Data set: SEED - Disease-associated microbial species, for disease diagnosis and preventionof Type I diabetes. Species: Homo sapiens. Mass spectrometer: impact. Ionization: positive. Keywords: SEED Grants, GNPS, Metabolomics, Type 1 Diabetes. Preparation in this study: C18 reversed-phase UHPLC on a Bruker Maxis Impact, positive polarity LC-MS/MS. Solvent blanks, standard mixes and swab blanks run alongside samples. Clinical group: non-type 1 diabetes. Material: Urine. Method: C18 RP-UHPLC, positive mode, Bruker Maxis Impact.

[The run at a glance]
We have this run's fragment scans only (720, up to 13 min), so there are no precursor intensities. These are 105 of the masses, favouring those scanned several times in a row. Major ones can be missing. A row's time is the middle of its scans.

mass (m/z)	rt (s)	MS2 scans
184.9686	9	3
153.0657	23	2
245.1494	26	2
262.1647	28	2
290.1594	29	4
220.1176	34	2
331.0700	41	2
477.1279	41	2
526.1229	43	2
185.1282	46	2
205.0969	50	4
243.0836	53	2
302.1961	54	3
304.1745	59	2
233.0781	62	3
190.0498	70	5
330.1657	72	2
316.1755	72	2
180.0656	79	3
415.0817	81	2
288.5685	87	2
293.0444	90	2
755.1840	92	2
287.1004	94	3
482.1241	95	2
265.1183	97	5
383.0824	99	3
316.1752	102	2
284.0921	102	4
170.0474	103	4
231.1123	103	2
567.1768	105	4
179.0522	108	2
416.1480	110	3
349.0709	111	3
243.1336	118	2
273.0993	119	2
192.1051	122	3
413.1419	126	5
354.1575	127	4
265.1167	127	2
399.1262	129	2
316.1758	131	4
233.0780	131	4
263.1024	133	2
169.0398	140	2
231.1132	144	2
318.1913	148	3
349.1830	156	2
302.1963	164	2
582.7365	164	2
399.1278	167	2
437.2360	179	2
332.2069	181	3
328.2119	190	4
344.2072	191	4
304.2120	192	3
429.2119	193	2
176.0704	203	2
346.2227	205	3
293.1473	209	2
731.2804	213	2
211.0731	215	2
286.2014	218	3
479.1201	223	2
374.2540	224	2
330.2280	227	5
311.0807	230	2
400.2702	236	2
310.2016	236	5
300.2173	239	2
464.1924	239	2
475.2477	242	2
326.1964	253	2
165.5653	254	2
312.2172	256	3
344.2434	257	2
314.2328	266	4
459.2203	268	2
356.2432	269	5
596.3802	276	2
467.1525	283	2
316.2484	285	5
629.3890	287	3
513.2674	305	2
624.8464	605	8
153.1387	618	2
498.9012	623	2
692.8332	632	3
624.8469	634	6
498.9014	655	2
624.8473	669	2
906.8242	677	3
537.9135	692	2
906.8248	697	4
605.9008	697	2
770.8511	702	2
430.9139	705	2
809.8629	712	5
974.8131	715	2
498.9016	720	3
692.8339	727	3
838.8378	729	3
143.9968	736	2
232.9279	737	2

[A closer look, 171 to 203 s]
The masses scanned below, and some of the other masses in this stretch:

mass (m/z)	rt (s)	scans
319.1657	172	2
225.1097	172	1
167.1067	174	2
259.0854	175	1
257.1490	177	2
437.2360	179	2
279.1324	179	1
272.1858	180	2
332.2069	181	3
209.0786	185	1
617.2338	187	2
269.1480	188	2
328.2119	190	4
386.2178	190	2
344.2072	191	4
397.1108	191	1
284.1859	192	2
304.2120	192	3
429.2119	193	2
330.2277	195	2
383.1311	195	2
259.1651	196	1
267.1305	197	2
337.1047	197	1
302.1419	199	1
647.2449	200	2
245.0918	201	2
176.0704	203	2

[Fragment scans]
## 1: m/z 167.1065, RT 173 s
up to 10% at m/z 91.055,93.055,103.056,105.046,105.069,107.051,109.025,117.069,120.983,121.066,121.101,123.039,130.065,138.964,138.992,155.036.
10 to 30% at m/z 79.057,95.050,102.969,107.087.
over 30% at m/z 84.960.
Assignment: Likely formula C10H14O2 ([M+H]+, ion C10H15O2+). Some main peaks are unassigned, so the spectrum may be mixed.

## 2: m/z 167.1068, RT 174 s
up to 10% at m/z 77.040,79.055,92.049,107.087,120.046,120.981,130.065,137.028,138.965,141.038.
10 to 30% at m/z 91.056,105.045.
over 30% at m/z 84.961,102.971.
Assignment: The ion is C10H15O2+. This scan alone may not settle the call. Some main peaks are unassigned, so the spectrum may be mixed.

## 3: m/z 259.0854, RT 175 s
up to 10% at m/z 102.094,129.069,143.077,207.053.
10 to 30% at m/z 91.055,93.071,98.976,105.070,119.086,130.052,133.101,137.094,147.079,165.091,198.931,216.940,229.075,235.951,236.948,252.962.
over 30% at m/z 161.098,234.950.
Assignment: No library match. Formula: undetermined. Losses from the precursor: CH2O to 229.075. Small ions: 119.086 C9H11+, 105.070 C8H9+, 91.055 C7H7+.

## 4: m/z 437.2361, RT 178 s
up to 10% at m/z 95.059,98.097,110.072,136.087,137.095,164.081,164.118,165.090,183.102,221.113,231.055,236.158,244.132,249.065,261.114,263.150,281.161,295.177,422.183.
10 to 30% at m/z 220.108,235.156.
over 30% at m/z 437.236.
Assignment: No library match. Formula: undetermined. Small ions: 164.118 C9H14N3+, 136.087 C7H10N3+, 98.097 C6H12N+.

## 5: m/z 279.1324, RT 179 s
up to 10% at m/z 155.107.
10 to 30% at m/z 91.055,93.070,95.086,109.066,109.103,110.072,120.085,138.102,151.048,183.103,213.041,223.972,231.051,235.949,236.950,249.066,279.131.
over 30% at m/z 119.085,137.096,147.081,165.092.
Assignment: Likely formula C12H20N2O4 ([M+Na]+, ion C12H20N2NaO4+). This scan alone may not settle the call. Estimated probability 0.83.
Annotated peaks:
  m/z 279.131 precursor
  m/z 165.092 C10H13O2+
  m/z 155.107 C9H15O2+
  m/z 151.048 C5H8N2NaO2+
  m/z 147.081 C10H11O+
  m/z 137.096 C9H13O+
  m/z 119.085 C9H11+
  m/z 95.086 C7H11+
  m/z 93.070 C7H9+
  m/z 91.055 C7H7+
Candidates for C12H20N2O4 [M+Na]+, with the chance of each:
  5-amino-2-(hept-2-enoylamino)-5-oxopentanoic acid, CCCCC=CC(=O)NC(CCC(N)=O)C(=O)O (in silico) 0.10
  N(2)-[(2E)-3-methylhex-2-enoyl]-glutamine, CCCC(C)=CC(=O)NC(CCC(N)=O)C(=O)O 0.03
  something else 0.87

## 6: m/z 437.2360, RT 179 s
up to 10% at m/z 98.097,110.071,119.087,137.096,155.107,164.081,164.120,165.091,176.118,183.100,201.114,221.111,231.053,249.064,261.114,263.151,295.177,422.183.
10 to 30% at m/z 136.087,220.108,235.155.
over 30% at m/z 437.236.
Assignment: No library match. Formula: undetermined. Small ions: 155.107 C9H15O2+, 136.087 C7H10N3+, 110.071 C5H8N3+. Possible markers: 110.071 (histidine immonium).

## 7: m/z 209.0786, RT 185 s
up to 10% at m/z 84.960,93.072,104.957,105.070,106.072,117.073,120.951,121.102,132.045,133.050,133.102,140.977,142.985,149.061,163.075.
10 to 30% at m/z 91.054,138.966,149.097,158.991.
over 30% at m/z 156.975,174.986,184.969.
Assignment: Best ion formula, uncertain: C9H14NaO4+. The call may need more than this one scan. Some main peaks are unassigned, so the spectrum may be mixed.

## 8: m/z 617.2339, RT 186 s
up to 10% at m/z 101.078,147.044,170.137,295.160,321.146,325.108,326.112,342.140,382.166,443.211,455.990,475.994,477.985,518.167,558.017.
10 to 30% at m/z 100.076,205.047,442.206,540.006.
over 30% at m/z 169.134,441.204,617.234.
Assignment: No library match. Formula: undetermined. Small ions: 169.134 C9H17N2O+, 100.076 C5H10NO+.

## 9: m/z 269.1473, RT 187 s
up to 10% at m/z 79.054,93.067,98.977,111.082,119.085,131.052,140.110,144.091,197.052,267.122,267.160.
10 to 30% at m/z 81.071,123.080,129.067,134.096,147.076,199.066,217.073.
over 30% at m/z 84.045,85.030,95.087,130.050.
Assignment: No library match. Formula: undetermined. Small ions: 147.076 C5H11N2O3+, 130.050 C5H8NO3+, 129.067 C5H9N2O2+.

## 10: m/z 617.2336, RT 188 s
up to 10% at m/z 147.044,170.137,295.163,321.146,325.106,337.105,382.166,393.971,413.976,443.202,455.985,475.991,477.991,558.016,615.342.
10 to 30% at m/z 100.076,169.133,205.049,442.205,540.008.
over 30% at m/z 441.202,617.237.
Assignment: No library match. Formula: undetermined. Losses from the precursor: C6H8O6 to 441.202. Small ions: 100.076 C5H10NO+.

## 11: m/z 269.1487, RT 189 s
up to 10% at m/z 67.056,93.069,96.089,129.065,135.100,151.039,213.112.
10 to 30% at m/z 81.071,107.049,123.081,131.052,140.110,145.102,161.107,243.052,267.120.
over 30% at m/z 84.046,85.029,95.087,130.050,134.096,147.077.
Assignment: Likely formula C13H20N2O4 ([M+H]+, ion C13H21N2O4+). Estimated probability 0.73.
Annotated peaks:
  m/z 213.112 C11H17O4+ (C2H4N2 lost)
  m/z 161.107 C10H13N2+
  m/z 151.039 C8H7O3+
  m/z 147.077 C5H11N2O3+
  m/z 145.102 C11H13+
  m/z 134.096 C9H12N+
  m/z 130.050 C5H8NO3+
  m/z 129.065 C5H9N2O2+
  m/z 123.081 C8H11O+
  m/z 107.049 C7H7O+
  m/z 93.069 C7H9+
  m/z 85.029 C4H5O2+

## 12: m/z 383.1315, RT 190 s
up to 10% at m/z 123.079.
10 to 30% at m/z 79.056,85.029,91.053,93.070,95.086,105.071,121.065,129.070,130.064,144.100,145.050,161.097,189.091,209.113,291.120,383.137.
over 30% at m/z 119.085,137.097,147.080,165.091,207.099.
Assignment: Best ion formula, uncertain: C16H24NaO9+. Estimated probability 0.53.
Annotated peaks:
  m/z 291.120 C14H20NaO5+ (C2H4O4 lost)
  m/z 207.099 C10H16NaO3+
  m/z 189.091 C12H13O2+
  m/z 165.091 C10H13O2+
  m/z 161.097 C11H13O+
  m/z 147.080 C10H11O+
  m/z 145.050 C6H9O4+
  m/z 137.097 C9H13O+
  m/z 129.070 C10H9+
  m/z 123.079 C6H12NaO+
  m/z 121.065 C8H9O+
  m/z 119.085 C9H11+
  m/z 95.086 C7H11+
  m/z 93.070 C7H9+
  m/z 85.029 C4H5O2+

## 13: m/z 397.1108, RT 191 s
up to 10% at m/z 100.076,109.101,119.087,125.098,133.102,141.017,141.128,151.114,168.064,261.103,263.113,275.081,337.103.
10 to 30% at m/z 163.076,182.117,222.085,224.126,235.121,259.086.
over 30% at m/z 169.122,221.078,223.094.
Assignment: Best ion formula, uncertain: C16H22NaO10+. Estimated probability 0.80.
Annotated peaks:
  m/z 263.113 C11H19O7+
  m/z 223.094 C10H16NaO4+
  m/z 221.078 C10H14NaO4+
  m/z 169.122 C10H17O2+
  m/z 163.076 C10H11O2+
  m/z 141.128 C9H17O+
  m/z 141.017 C4H6NaO4+
  m/z 109.101 C8H13+

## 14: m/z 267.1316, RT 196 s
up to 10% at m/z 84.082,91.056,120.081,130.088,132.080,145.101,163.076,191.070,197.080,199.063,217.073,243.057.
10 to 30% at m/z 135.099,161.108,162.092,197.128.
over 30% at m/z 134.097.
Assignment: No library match. Formula: undetermined.

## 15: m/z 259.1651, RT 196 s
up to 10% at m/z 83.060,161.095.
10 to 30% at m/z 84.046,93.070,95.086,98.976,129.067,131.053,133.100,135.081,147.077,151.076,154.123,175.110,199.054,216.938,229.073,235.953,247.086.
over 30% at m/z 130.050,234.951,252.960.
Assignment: [M+H]+ of C12H22N2O4; probably Gln-C7:0, CCCCCCC(=O)NC(CCC(N)=O)C(=O)O or a near isomer.

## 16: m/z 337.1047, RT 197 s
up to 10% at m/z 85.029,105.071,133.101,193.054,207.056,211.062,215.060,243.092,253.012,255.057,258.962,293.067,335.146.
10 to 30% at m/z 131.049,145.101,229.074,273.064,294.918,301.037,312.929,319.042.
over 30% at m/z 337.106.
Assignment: Best ion formula, uncertain: C18H18NaO5+. Another ion of the same compound would help confirm this.

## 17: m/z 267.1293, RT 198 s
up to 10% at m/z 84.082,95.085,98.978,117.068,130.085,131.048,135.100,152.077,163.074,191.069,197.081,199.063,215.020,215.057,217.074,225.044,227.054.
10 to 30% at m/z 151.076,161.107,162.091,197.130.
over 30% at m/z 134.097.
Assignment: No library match. Formula: undetermined. Small ions: 161.107 C10H13N2+, 134.097 C9H12N+.

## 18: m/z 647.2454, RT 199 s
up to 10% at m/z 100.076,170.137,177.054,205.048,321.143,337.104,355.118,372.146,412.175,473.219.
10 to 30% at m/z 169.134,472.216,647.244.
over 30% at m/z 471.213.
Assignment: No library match. Formula candidates: C31H39N2O13+ 0.16. Losses from the precursor: C6H8O6 to 471.213. Small ions: 169.134 C9H17N2O+, 100.076 C5H10NO+.

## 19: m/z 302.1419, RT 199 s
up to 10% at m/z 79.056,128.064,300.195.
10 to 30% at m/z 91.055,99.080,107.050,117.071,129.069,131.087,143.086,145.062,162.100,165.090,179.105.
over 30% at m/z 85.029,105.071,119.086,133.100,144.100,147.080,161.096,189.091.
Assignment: Best ion formula, uncertain: C14H24NO4S+. Estimated probability 0.50.
Annotated peaks:
  m/z 189.091 C12H13O2+
  m/z 161.096 C11H13O+
  m/z 147.080 C10H11O+
  m/z 143.086 C11H11+
  m/z 129.069 C10H9+
  m/z 119.086 C9H11+
  m/z 107.050 C7H7O+
  m/z 105.071 C8H9+
  m/z 99.080 C6H11O+
  m/z 91.055 C7H7+
  m/z 85.029 C4H5O2+

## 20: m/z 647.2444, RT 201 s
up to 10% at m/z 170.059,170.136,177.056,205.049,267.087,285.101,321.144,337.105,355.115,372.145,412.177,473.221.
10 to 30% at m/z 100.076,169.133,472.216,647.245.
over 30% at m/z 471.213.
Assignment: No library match. Formula: undetermined. Losses from the precursor: C6H8O6 to 471.213. Small ions: 100.076 C5H10NO+.

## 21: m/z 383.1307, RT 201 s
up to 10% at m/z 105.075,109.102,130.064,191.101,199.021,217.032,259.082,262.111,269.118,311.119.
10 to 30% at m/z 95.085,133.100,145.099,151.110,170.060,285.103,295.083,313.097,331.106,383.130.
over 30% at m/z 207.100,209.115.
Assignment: Best ion formula, uncertain: C16H24NaO9+. Estimated probability 0.53.
Annotated peaks:
  m/z 383.130 precursor
  m/z 295.083 C14H15O7+
  m/z 259.082 C11H15O7+
  m/z 217.032 C6H10NaO7+
  m/z 209.115 C10H18NaO3+
  m/z 207.100 C10H16NaO3+
  m/z 199.021 C6H8NaO6+
  m/z 151.110 C8H16NaO+
  m/z 109.102 C8H13+
  m/z 95.085 C7H11+

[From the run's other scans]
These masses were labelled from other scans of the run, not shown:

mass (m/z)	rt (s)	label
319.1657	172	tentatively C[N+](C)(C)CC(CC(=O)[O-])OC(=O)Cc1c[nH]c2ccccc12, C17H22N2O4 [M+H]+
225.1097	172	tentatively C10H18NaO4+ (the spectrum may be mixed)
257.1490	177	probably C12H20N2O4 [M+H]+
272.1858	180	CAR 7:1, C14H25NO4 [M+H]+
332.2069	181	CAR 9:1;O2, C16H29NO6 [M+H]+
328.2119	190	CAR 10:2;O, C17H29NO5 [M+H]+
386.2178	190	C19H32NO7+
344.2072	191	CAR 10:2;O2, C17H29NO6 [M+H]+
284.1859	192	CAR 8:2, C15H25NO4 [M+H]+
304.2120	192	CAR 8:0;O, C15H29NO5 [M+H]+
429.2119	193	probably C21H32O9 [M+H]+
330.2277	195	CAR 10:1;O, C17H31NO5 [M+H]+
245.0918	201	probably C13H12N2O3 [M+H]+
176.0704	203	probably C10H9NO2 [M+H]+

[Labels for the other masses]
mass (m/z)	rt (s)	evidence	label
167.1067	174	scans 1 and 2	probably C10H14O2 [M+H]+ (the spectrum may be mixed)
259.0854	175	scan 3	unknown
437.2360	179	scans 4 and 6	unknown
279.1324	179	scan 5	probably C12H20N2O4 [M+Na]+
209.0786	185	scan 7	tentatively C9H14NaO4+ (the spectrum may be mixed)
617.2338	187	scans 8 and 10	unknown
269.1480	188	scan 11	probably C13H20N2O4 [M+H]+
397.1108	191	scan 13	tentatively C16H22NaO10+
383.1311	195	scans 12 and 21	tentatively C16H24NaO9+
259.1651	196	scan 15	likely Gln-C7:0 or an isomer, C12H22N2O4 [M+H]+
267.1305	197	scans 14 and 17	unknown
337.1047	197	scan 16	tentatively C18H18NaO5+
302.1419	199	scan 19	tentatively C14H24NO4S+
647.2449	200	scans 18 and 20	unknown